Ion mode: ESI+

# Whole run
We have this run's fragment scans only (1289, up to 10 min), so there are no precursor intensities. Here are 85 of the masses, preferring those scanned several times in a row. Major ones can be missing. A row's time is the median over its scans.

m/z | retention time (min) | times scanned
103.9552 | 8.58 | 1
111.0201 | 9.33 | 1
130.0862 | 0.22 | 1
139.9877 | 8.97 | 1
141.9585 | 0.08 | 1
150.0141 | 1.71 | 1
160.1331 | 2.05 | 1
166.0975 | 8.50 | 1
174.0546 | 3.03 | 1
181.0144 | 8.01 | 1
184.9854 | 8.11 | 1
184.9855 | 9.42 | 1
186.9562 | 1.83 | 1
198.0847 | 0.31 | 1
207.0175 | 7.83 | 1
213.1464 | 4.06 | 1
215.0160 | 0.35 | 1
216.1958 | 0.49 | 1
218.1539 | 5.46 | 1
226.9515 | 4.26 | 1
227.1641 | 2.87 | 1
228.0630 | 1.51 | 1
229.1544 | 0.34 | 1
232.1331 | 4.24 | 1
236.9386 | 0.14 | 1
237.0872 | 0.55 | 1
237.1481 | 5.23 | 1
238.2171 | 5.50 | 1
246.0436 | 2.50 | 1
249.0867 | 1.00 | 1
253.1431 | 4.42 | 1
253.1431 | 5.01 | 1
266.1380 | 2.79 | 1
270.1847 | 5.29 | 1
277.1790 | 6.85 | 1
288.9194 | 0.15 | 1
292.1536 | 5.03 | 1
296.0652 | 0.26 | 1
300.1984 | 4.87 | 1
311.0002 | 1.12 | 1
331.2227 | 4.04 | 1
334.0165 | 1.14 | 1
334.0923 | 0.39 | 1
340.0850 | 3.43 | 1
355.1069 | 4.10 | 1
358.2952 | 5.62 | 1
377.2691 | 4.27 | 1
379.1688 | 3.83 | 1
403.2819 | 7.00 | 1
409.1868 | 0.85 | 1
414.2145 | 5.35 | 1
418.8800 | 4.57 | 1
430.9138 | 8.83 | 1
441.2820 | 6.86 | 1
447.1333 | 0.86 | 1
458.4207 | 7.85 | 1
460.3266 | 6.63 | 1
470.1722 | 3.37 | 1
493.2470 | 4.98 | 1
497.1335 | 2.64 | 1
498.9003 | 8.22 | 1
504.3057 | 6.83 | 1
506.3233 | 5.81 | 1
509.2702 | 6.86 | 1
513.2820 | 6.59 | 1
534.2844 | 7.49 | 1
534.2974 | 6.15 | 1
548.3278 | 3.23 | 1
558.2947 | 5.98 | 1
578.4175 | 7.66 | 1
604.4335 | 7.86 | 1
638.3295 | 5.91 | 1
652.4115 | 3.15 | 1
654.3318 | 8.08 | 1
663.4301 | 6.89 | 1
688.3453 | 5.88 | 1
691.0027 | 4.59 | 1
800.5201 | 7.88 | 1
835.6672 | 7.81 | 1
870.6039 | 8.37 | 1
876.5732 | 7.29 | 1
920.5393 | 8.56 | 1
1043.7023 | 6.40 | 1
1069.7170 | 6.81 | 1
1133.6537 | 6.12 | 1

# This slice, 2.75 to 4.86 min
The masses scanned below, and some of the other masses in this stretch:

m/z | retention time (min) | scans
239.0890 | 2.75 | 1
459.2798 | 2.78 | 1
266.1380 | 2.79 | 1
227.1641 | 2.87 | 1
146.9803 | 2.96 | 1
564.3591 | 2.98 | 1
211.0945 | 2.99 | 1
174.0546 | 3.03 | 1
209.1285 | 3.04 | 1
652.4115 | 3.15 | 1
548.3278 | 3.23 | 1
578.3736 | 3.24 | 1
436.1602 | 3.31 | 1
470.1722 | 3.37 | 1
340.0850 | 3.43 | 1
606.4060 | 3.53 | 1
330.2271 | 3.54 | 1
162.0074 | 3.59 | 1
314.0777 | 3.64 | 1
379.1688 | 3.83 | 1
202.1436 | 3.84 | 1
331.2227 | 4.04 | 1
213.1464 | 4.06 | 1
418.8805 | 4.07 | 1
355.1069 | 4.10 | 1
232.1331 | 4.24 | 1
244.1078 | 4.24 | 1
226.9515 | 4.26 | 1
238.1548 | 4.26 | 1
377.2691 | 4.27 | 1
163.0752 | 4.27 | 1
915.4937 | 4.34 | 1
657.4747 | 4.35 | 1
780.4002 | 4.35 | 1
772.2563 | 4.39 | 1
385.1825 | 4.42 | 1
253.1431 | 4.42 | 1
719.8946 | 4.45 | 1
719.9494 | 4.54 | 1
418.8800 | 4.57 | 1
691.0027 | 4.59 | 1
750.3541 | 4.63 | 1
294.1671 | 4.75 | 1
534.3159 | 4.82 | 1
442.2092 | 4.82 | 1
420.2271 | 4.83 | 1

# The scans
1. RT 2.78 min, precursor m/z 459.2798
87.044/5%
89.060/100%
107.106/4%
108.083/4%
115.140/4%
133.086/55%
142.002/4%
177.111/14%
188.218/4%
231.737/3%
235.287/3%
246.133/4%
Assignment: [M+H]+ of C20H42O11, probably decaethylene glycol, OCCOCCOCCOCCOCCOCCOCCOCCOCCOCCO. (p = 0.90).
Peak assignments:
- 87.044 = C4H7O2+
- 89.060 = C4H9O2+
- 133.086 = C6H13O3+
- 177.111 = C8H17O4+
Candidates for C20H42O11 [M+H]+, with the chance of each:
- decaethylene glycol, OCCOCCOCCOCCOCCOCCOCCOCCOCCOCCO: 90%
- other: 10%

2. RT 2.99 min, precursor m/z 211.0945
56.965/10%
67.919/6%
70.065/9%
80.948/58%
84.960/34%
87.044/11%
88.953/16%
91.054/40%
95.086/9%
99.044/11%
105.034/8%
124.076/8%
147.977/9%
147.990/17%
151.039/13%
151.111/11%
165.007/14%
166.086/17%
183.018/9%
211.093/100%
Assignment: Small ions: 166.086 C9H12NO2+, 99.044 C5H7O2+, 95.086 C7H11+, 87.044 C4H7O2+, 70.065 C4H8N+. Often a marker: 70.065 (proline immonium); isomers are possible. No confident formula. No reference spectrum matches.

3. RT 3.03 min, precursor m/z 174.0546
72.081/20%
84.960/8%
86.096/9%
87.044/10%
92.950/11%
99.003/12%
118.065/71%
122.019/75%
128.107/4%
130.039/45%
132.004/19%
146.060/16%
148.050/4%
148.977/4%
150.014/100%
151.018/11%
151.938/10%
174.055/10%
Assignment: Best ion formula, uncertain: C10H8NO2+. This spectrum alone may not be enough to confirm it. Much of the strong signal is not assigned to this ion.

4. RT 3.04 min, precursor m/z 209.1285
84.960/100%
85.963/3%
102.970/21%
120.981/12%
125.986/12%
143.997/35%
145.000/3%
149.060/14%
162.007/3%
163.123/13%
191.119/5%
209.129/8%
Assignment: Best ion formula, uncertain: C11H17N2O2+. Possibly formed in the source. Much of the strong signal is not assigned to this ion.

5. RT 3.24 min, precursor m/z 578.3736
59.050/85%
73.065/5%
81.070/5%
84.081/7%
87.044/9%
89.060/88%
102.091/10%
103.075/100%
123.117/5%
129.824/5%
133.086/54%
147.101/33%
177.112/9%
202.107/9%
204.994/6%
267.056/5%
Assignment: [M+NH4]+ of C25H52O13, probably COCCOCCOCCOCCOCCOCCOCCOCCOCCOCCOCCOCCO. (p = 0.72).
Peak assignments:
- 59.050 = C3H7O+
- 73.065 = C4H9O+
- 81.070 = C6H9+
- 87.044 = C4H7O2+
- 89.060 = C4H9O2+
- 103.075 = C5H11O2+
- 123.117 = C9H15+
- 133.086 = C6H13O3+
- 147.101 = C7H15O3+
- 177.112 = C8H17O4+
- 202.107 = C9H16NO4+
Candidates for C25H52O13 [M+NH4]+, with the chance of each:
- COCCOCCOCCOCCOCCOCCOCCOCCOCCOCCOCCOCCO: 72%
- other: 28%

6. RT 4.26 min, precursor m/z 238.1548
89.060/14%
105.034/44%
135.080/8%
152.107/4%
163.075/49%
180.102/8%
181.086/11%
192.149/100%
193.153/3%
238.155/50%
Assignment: Ion C12H20N3O2+, likely [M+H]+ of C12H19N3O2; structure open. (p = 0.81).
Peak assignments:
- 105.034 = C7H5O+
- 135.080 = C9H11O+
- 163.075 = C10H11O2+ (loss of C2H9N3)
- 180.102 = C10H14NO2+ (loss of C2H6N2)
- 192.149 = C11H18N3+ (loss of CH2O2)
- 238.155 = C12H20N3O2+ precursor

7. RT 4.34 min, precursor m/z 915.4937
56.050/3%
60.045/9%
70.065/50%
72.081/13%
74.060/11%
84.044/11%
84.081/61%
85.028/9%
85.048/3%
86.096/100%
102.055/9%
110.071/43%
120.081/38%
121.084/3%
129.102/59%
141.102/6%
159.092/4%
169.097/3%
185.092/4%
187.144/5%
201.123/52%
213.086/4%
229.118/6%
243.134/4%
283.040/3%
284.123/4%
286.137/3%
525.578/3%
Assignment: Small ions: 141.102 C7H13N2O+, 129.102 C6H13N2O+, 120.081 C8H10N+, 110.071 C5H8N3+, 102.055 C4H8NO2+, 86.096 C5H12N+, 85.028 C4H5O2+, 84.081 C5H10N+, 84.044 C4H6NO+, 74.060 C3H8NO+, 72.081 C4H10N+, 70.065 C4H8N+. Often a marker: 120.081 (phenylalanine immonium), 110.071 (histidine immonium), 86.096 (leucine or isoleucine immonium); isomers are possible. No confident formula. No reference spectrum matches.

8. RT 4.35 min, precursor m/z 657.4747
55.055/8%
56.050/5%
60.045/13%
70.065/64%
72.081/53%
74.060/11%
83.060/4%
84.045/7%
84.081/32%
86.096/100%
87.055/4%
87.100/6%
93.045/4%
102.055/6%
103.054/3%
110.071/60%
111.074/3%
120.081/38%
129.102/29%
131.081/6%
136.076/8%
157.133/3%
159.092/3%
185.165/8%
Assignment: Small ions: 136.076 C8H10NO+, 131.081 C5H11N2O2+, 129.102 C6H13N2O+, 120.081 C8H10N+, 110.071 C5H8N3+, 102.055 C4H8NO2+, 86.096 C5H12N+, 84.081 C5H10N+, 84.045 C4H6NO+, 74.060 C3H8NO+, 72.081 C4H10N+, 70.065 C4H8N+, 60.045 C2H6NO+, 56.050 C3H6N+, 55.055 C4H7+. Often a marker: 120.081 (phenylalanine immonium), 110.071 (histidine immonium), 86.096 (leucine or isoleucine immonium); isomers are possible. No confident formula. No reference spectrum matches.

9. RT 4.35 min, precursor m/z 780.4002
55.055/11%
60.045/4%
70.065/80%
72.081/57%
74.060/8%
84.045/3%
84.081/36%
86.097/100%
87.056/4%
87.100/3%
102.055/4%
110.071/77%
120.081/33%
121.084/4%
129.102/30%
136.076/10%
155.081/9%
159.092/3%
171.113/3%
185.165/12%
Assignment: Small ions: 155.081 C7H11N2O2+, 136.076 C8H10NO+, 129.102 C6H13N2O+, 120.081 C8H10N+, 110.071 C5H8N3+, 86.097 C5H12N+, 84.081 C5H10N+, 74.060 C3H8NO+, 72.081 C4H10N+, 70.065 C4H8N+, 55.055 C4H7+. Often a marker: 120.081 (phenylalanine immonium), 110.071 (histidine immonium), 86.097 (leucine or isoleucine immonium); isomers are possible. No confident formula. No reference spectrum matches.

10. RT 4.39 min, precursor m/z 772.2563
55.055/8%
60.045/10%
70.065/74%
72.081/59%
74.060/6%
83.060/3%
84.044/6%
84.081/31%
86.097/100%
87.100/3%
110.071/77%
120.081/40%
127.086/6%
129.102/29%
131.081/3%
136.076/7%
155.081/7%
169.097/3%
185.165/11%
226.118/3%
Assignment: Small ions: 155.081 C7H11N2O2+, 136.076 C8H10NO+, 129.102 C6H13N2O+, 120.081 C8H10N+, 110.071 C5H8N3+, 86.097 C5H12N+, 84.081 C5H10N+, 84.044 C4H6NO+, 74.060 C3H8NO+, 72.081 C4H10N+, 70.065 C4H8N+, 60.045 C2H6NO+, 55.055 C4H7+. Often a marker: 120.081 (phenylalanine immonium), 110.071 (histidine immonium), 86.097 (leucine or isoleucine immonium); isomers are possible. No confident formula. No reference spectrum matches.

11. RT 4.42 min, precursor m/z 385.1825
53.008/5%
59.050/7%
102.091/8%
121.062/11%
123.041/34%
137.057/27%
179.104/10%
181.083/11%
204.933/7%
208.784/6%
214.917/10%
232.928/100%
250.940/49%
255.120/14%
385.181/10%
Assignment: Small ions: 102.091 C5H12NO+, 59.050 C3H7O+. No confident formula. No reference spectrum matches.

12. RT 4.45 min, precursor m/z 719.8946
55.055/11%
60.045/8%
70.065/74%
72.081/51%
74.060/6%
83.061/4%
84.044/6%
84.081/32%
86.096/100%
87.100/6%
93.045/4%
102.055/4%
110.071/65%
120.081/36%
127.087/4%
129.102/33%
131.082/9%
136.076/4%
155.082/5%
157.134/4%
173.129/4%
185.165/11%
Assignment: Small ions: 155.082 C7H11N2O2+, 131.082 C5H11N2O2+, 129.102 C6H13N2O+, 120.081 C8H10N+, 110.071 C5H8N3+, 86.096 C5H12N+, 84.081 C5H10N+, 84.044 C4H6NO+, 74.060 C3H8NO+, 72.081 C4H10N+, 70.065 C4H8N+, 60.045 C2H6NO+, 55.055 C4H7+. Often a marker: 120.081 (phenylalanine immonium), 110.071 (histidine immonium), 86.096 (leucine or isoleucine immonium); isomers are possible. No confident formula. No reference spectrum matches.

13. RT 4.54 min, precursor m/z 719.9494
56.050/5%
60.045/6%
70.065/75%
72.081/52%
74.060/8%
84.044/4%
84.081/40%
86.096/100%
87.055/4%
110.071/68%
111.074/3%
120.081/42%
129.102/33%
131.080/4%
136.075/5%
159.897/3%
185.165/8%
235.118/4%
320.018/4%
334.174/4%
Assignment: Small ions: 129.102 C6H13N2O+, 120.081 C8H10N+, 110.071 C5H8N3+, 86.096 C5H12N+, 84.081 C5H10N+, 74.060 C3H8NO+, 72.081 C4H10N+, 70.065 C4H8N+, 56.050 C3H6N+. Often a marker: 120.081 (phenylalanine immonium), 110.071 (histidine immonium), 86.096 (leucine or isoleucine immonium); isomers are possible. No confident formula. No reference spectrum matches.

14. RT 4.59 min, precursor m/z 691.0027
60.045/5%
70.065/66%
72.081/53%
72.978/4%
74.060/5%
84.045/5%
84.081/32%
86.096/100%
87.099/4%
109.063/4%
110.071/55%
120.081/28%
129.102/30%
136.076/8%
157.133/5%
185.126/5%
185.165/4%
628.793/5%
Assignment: Small ions: 136.076 C8H10NO+, 129.102 C6H13N2O+, 120.081 C8H10N+, 110.071 C5H8N3+, 86.096 C5H12N+, 84.081 C5H10N+, 84.045 C4H6NO+, 74.060 C3H8NO+, 72.081 C4H10N+, 70.065 C4H8N+, 60.045 C2H6NO+. Often a marker: 120.081 (phenylalanine immonium), 110.071 (histidine immonium), 86.096 (leucine or isoleucine immonium); isomers are possible. No confident formula. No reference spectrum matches.

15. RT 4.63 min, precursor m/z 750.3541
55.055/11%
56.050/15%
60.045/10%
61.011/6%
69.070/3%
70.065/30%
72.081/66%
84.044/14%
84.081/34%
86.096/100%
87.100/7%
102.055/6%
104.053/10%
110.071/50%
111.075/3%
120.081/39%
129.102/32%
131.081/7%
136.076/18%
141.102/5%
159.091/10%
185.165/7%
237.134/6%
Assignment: Small ions: 159.091 C10H11N2+, 136.076 C8H10NO+, 131.081 C5H11N2O2+, 129.102 C6H13N2O+, 120.081 C8H10N+, 110.071 C5H8N3+, 102.055 C4H8NO2+, 86.096 C5H12N+, 84.081 C5H10N+, 84.044 C4H6NO+, 72.081 C4H10N+, 70.065 C4H8N+, 60.045 C2H6NO+, 56.050 C3H6N+, 55.055 C4H7+. Often a marker: 136.076 (tyrosine immonium), 120.081 (phenylalanine immonium), 110.071 (histidine immonium); isomers are possible. No confident formula. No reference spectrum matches.

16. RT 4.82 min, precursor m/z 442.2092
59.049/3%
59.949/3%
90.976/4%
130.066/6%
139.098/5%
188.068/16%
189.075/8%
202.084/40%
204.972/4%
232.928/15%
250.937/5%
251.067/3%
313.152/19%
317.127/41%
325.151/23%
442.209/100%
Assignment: Best ion formula, uncertain: C25H29N3NaO3+. This scan alone may not settle the call. (p = 0.83).
Peak assignments:
- 59.049 = C3H7O+
- 130.066 = C9H8N+
- 188.068 = C9H11NNaO2+
- 189.075 = C9H12NNaO2+•
- 202.084 = C10H13NNaO2+
- 251.067 = C14H12NaO3+
- 313.152 = C16H22N2NaO3+
- 317.127 = C18H18N2NaO2+
- 325.151 = C17H22N2NaO3+
- 442.209 = C25H29N3NaO3+ precursor

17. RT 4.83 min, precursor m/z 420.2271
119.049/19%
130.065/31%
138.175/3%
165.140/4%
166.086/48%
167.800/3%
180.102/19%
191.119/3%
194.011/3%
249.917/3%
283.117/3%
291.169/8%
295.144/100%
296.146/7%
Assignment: Best ion formula, uncertain: C25H30N3O3+. (p = 0.61).
Peak assignments:
- 119.049 = C8H7O+
- 130.065 = C9H8N+
- 166.086 = C9H12NO2+
- 180.102 = C10H14NO2+
- 295.144 = C18H19N2O2+

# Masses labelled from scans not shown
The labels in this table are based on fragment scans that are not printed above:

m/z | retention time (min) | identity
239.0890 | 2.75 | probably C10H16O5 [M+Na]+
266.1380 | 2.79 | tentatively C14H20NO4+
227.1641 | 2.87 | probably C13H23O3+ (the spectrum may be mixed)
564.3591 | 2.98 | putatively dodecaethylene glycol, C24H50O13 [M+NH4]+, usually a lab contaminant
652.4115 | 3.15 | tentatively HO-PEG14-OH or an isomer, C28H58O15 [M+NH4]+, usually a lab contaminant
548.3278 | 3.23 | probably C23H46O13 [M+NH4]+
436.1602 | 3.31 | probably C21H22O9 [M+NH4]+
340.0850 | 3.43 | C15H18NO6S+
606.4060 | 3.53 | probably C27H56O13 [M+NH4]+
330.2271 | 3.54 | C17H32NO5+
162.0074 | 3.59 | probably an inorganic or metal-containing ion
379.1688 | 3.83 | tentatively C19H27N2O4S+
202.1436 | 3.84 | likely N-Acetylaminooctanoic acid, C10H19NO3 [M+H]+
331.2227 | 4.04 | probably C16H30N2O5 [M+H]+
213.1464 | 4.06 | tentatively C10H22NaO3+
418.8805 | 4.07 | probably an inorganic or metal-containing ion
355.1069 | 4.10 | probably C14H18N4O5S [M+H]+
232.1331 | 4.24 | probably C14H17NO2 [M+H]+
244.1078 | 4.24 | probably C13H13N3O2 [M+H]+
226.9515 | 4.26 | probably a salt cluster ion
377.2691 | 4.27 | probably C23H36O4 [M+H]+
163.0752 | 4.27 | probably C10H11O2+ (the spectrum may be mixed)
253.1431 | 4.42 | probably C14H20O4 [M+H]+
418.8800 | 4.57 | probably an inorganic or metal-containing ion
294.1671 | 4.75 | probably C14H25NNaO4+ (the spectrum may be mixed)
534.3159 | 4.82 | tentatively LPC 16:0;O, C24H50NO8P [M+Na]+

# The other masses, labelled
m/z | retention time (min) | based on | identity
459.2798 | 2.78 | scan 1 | likely decaethylene glycol, C20H42O11 [M+H]+, usually a lab contaminant
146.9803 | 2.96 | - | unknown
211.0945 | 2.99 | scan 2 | unknown
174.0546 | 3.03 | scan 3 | tentatively C10H8NO2+ (the spectrum may be mixed)
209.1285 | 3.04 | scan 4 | tentatively C11H17N2O2+ (the spectrum may be mixed)
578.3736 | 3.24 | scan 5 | likely COCCOCCOCCOCCOCCOCCOCCOCCOCCOCCOCCOCCO, C25H52O13 [M+NH4]+, usually a lab contaminant
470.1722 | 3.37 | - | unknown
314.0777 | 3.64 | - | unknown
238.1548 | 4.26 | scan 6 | probably C12H19N3O2 [M+H]+
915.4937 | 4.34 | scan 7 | unknown
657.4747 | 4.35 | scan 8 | unknown
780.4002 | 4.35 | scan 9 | unknown
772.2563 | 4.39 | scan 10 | unknown
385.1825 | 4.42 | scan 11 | unknown
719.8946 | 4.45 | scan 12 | unknown
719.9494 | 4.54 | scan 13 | unknown
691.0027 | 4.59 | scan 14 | unknown
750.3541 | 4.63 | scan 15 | unknown
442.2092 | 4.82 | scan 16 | tentatively C25H29N3NaO3+
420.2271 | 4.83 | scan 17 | tentatively C25H30N3O3+